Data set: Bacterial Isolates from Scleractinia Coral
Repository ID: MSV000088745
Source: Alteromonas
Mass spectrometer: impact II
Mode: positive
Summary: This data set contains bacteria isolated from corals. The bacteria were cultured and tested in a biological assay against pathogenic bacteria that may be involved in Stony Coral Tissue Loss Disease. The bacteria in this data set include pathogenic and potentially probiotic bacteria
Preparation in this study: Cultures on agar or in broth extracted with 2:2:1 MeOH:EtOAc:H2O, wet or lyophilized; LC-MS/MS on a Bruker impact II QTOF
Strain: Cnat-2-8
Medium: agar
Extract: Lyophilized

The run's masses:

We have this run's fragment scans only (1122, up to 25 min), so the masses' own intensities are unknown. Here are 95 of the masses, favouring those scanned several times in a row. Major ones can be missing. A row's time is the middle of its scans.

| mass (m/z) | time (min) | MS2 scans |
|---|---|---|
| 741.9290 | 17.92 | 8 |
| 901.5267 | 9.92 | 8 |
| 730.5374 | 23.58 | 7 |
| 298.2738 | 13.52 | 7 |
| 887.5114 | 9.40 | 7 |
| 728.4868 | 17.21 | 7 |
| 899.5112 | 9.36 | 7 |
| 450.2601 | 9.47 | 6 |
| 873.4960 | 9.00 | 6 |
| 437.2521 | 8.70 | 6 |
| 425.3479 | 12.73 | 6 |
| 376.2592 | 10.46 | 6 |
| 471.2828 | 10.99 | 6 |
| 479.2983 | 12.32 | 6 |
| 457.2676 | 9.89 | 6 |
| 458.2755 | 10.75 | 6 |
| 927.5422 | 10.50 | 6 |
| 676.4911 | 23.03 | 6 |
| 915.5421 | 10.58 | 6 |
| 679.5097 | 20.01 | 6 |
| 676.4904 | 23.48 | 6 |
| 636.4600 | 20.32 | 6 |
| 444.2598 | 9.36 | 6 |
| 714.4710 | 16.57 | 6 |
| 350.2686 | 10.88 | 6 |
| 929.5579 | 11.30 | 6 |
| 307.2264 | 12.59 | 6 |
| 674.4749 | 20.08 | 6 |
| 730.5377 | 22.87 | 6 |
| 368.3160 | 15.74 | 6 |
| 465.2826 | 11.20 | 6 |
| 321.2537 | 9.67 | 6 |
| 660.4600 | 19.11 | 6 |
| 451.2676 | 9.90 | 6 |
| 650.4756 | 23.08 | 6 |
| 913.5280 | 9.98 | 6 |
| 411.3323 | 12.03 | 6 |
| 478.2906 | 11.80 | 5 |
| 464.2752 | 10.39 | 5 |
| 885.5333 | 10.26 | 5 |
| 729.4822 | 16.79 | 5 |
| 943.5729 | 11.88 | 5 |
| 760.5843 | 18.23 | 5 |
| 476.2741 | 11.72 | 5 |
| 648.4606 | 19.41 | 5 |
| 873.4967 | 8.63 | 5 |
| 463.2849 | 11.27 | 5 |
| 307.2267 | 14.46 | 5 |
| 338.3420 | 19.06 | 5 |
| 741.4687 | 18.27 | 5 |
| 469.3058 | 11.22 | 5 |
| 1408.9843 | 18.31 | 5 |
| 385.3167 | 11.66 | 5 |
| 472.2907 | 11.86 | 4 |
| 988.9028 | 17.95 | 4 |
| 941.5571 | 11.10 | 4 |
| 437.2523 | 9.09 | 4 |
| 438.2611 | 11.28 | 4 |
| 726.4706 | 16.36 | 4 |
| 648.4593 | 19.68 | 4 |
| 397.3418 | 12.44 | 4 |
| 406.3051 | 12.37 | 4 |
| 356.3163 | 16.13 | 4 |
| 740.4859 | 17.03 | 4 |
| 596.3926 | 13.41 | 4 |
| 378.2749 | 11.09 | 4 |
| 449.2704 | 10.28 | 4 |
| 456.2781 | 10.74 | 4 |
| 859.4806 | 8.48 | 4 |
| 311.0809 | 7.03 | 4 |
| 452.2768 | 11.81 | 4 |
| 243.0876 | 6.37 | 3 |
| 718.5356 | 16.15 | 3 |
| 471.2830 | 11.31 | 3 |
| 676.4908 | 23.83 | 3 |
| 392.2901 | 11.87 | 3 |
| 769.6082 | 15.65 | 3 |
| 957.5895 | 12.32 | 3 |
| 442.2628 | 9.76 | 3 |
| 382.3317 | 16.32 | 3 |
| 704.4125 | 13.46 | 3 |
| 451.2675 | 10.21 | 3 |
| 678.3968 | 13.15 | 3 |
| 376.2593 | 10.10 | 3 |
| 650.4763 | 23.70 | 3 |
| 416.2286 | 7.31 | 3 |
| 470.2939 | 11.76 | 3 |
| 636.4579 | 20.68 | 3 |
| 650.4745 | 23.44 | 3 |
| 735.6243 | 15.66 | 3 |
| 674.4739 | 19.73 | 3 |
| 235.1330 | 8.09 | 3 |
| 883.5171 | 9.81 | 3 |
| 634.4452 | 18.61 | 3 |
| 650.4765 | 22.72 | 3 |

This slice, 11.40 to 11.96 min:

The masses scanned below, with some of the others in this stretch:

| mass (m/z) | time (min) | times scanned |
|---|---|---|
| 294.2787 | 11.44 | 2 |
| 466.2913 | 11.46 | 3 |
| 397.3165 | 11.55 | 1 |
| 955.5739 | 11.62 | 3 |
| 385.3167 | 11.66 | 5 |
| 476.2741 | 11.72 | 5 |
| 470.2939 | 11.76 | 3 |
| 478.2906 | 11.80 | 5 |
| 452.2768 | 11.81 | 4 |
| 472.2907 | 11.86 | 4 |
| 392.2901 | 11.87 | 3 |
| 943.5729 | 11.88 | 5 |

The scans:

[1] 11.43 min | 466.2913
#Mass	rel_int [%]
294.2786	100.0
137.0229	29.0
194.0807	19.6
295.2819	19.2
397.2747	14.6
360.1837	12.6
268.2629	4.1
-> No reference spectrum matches. Tentative formulas, best first: C24H40N3O6+ 0.48.

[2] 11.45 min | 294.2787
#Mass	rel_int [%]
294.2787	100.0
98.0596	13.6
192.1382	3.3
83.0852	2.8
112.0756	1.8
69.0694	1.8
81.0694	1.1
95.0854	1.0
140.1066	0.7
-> The ion is C19H36NO+. Estimated probability 0.99.
Peak formulas, by exact mass: 294.2787 precursor; 140.1066 C8H14NO+; 112.0756 C6H10NO+; 98.0596 C5H8NO+; 95.0854 C7H11+; 83.0852 C6H11+; 81.0694 C6H9+; 69.0694 C5H9+

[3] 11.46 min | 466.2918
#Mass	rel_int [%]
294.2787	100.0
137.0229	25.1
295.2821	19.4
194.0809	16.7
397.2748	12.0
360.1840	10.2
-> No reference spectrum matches. Tentative formulas, best first: C22H45NO7P+ 0.14; C24H40N3O6+ 0.10.

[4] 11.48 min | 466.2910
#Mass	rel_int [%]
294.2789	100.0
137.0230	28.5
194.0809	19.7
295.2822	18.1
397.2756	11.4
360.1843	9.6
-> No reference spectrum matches. Tentative formulas, best first: C24H40N3O6+ 0.40.

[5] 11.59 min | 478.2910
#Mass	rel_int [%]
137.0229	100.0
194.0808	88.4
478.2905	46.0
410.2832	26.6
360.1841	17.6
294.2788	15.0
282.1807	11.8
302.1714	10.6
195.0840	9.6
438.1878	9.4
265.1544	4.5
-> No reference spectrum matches. Tentative formulas, best first: C25H40N3O6+ 0.30.

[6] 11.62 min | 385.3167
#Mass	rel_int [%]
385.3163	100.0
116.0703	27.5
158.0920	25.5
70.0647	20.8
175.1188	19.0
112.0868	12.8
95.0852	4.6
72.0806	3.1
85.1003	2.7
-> Ion C20H41N4O3+, likely [M+H]+ of C20H40N4O3; structure open. Estimated probability 0.99. Likely class: Carboxylic acids and derivatives.
Possible structures for C20H40N4O3 [M+H]+ (probability): 11% C14:0 N-Acyl Arginine, CCCCCCCCCCCCCC(=O)NC(CCCN=C(N)N)C(=O)O; 89% none of these
Peak formulas, by exact mass: 385.3163 precursor; 175.1188 C6H15N4O2+; 158.0920 C6H12N3O2+; 116.0703 C5H10NO2+; 112.0868 C5H10N3+; 95.0852 C7H11+; 85.1003 C6H13+; 72.0806 C4H10N+; 70.0647 C4H8N+

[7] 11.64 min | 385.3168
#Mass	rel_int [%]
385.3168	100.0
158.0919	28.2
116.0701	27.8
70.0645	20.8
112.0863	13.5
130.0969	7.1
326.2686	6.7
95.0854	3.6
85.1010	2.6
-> Ion C20H41N4O3+, likely [M+H]+ of C20H40N4O3; structure open. Estimated probability 0.98. Likely class: Carboxylic acids and derivatives.
Possible structures for C20H40N4O3 [M+H]+ (probability): 11% C14:0 N-Acyl Arginine, CCCCCCCCCCCCCC(=O)NC(CCCN=C(N)N)C(=O)O; 89% none of these
Peak formulas, by exact mass: 385.3168 precursor; 326.2686 C19H36NO3+ loss of CH5N3; 158.0919 C6H12N3O2+; 130.0969 C5H12N3O+; 116.0701 C5H10NO2+; 112.0863 C5H10N3+; 95.0854 C7H11+; 85.1010 C6H13+; 70.0645 C4H8N+

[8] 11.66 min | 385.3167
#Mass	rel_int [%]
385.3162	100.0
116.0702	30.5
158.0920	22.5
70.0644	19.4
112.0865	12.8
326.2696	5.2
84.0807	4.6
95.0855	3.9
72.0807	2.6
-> Ion C20H41N4O3+, likely [M+H]+ of C20H40N4O3; structure open. Estimated probability 0.99. Likely class: Carboxylic acids and derivatives.
Possible structures for C20H40N4O3 [M+H]+ (probability): 11% C14:0 N-Acyl Arginine, CCCCCCCCCCCCCC(=O)NC(CCCN=C(N)N)C(=O)O; 89% none of these
Peak formulas, by exact mass: 385.3162 precursor; 326.2696 C19H36NO3+ loss of CH5N3; 158.0920 C6H12N3O2+; 116.0702 C5H10NO2+; 112.0865 C5H10N3+; 95.0855 C7H11+; 84.0807 C5H10N+; 72.0807 C4H10N+; 70.0644 C4H8N+

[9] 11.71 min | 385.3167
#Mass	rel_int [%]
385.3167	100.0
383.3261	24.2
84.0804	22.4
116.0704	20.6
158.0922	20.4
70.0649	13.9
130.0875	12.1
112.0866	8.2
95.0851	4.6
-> Ion C20H41N4O3+, likely [M+H]+ of C20H40N4O3; structure open. This scan alone may not settle the call. Estimated probability 0.79.
Peak formulas, by exact mass: 385.3167 precursor; 158.0922 C6H12N3O2+; 116.0704 C5H10NO2+; 112.0866 C5H10N3+; 95.0851 C7H11+; 84.0804 C5H10N+; 70.0649 C4H8N+

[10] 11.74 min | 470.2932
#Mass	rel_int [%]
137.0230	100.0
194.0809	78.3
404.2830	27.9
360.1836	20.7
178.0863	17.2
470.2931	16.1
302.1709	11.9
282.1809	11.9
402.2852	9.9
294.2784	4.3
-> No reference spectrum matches. Tentative formulas, best first: C25H44NO5S+ 0.75. The first would be C25H43NO5S as [M+H]+. Under C25H44NO5S+: assigned ions: 404.2830 C21H42NO4S+, 360.1836 C17H30NO5S+, 294.2784 C19H36NO+, 194.0809 C10H12NO3+, 178.0863 C10H12NO2+, 137.0230 C7H5O3+.

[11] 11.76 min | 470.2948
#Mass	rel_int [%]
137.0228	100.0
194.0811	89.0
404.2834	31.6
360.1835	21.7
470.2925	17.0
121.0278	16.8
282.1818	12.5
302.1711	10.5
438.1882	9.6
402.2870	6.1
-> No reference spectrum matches. Tentative formulas, best first: C25H44NO5S+ 0.11. Low-mass fragments fit 121.0278 C7H5O2+.

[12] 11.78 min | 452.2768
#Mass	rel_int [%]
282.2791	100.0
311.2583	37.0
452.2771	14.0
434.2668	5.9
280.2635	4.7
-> Fragments are those of a lysophosphatidylethanolamine. Mass fits LPE 16:1, C21H42NO7P, as [M+H]+.
Peak formulas, by exact mass: 452.2771 precursor; 434.2668 C21H41NO6P+ loss of H2O; 311.2583 C19H35O3+; 282.2791 C18H36NO+; 280.2635 C18H34NO+

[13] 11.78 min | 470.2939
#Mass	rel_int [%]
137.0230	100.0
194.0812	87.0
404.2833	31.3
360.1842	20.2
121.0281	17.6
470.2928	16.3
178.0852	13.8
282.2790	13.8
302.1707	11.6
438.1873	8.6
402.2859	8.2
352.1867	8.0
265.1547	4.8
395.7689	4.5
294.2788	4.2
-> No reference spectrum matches. Tentative formulas, best first: C25H44NO5S+ 0.73. Under C25H44NO5S+: fragment formulas: 404.2833 C21H42NO4S+, 360.1842 C17H30NO5S+, 294.2788 C19H36NO+, 282.2790 C18H36NO+, 194.0812 C10H12NO3+, 178.0852 C10H12NO2+, 137.0230 C7H5O3+, 121.0281 C7H5O2+.

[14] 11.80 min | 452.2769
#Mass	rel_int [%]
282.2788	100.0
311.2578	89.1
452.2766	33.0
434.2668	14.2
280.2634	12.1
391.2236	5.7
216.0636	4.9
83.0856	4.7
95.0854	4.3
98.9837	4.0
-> LPE 16:1, C21H42NO7P, [M+H]+; lysophosphatidylethanolamine by its class-specific fragments.
Peak formulas, by exact mass: 452.2766 precursor; 434.2668 C21H41NO6P+ loss of H2O; 391.2236 C19H36O6P+ loss of C2H7NO; 311.2578 C19H35O3+; 282.2788 C18H36NO+; 280.2634 C18H34NO+; 216.0636 C5H15NO6P+; 98.9837 H4O4P+; 95.0854 C7H11+; 83.0856 C6H11+

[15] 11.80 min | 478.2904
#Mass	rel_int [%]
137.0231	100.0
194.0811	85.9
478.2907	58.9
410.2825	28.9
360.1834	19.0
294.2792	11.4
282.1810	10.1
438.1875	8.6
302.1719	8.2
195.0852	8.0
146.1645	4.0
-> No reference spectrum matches. Tentative formulas, best first: C25H40N3O6+ 0.08.

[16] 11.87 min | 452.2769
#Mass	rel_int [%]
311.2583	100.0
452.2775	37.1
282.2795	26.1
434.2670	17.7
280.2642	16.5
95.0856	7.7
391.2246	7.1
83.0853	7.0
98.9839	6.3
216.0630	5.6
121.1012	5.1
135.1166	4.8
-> Lipid: LPE 16:1 (C21H42NO7P, [M+H]+). Double-bond position and branching are not determined.
Peak formulas, by exact mass: 452.2775 precursor; 434.2670 C21H41NO6P+ loss of H2O; 391.2246 C19H36O6P+ loss of C2H7NO; 311.2583 C19H35O3+; 282.2795 C18H36NO+; 216.0630 C5H15NO6P+; 135.1166 C10H15+; 121.1012 C9H13+; 98.9839 H4O4P+; 95.0856 C7H11+; 83.0853 C6H11+

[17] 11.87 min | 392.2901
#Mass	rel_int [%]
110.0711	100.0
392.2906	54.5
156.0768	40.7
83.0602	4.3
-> Ion C22H38N3O3+, likely [M+H]+ of C22H37N3O3; structure open. Estimated probability 1.00. Likely class: Carboxylic acids and derivatives.
Peak formulas, by exact mass: 392.2906 precursor; 156.0768 C6H10N3O2+; 110.0711 C5H8N3+; 83.0602 C4H7N2+

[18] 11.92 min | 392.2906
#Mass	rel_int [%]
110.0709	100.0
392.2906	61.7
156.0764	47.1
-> Ion C22H38N3O3+, likely [M+H]+ of C22H37N3O3; structure open. Estimated probability 1.00. Likely class: Carboxylic acids and derivatives.
Peak formulas, by exact mass: 392.2906 precursor; 156.0764 C6H10N3O2+; 110.0709 C5H8N3+

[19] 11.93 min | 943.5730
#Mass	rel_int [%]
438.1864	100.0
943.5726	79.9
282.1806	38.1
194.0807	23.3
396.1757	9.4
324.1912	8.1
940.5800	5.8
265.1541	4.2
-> Best ion formula, uncertain: C44H79N8O14+. This ion alone may not settle the call. Estimated probability 0.51.
Peak formulas, by exact mass: 943.5726 precursor; 396.1757 C18H26N3O7+; 324.1912 C16H26N3O4+; 282.1806 C14H24N3O3+; 265.1541 C14H21N2O3+; 194.0807 C10H12NO3+

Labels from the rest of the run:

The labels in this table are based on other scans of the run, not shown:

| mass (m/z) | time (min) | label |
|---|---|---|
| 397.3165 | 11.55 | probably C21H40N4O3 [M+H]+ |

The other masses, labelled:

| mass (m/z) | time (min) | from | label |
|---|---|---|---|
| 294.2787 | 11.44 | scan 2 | C19H36NO+ |
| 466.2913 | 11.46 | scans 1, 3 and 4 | unlabelled |
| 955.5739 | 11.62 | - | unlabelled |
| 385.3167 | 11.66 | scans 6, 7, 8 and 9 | probably C20H40N4O3 [M+H]+ |
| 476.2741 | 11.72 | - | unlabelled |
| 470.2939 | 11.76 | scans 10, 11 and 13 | unlabelled |
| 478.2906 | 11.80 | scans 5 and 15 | unlabelled |
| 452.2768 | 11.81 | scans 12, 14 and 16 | LPE 16:1, C21H42NO7P [M+H]+ |
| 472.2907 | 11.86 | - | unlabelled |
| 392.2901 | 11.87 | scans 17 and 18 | probably C22H37N3O3 [M+H]+ |
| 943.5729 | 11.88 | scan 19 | tentatively C44H79N8O14+ |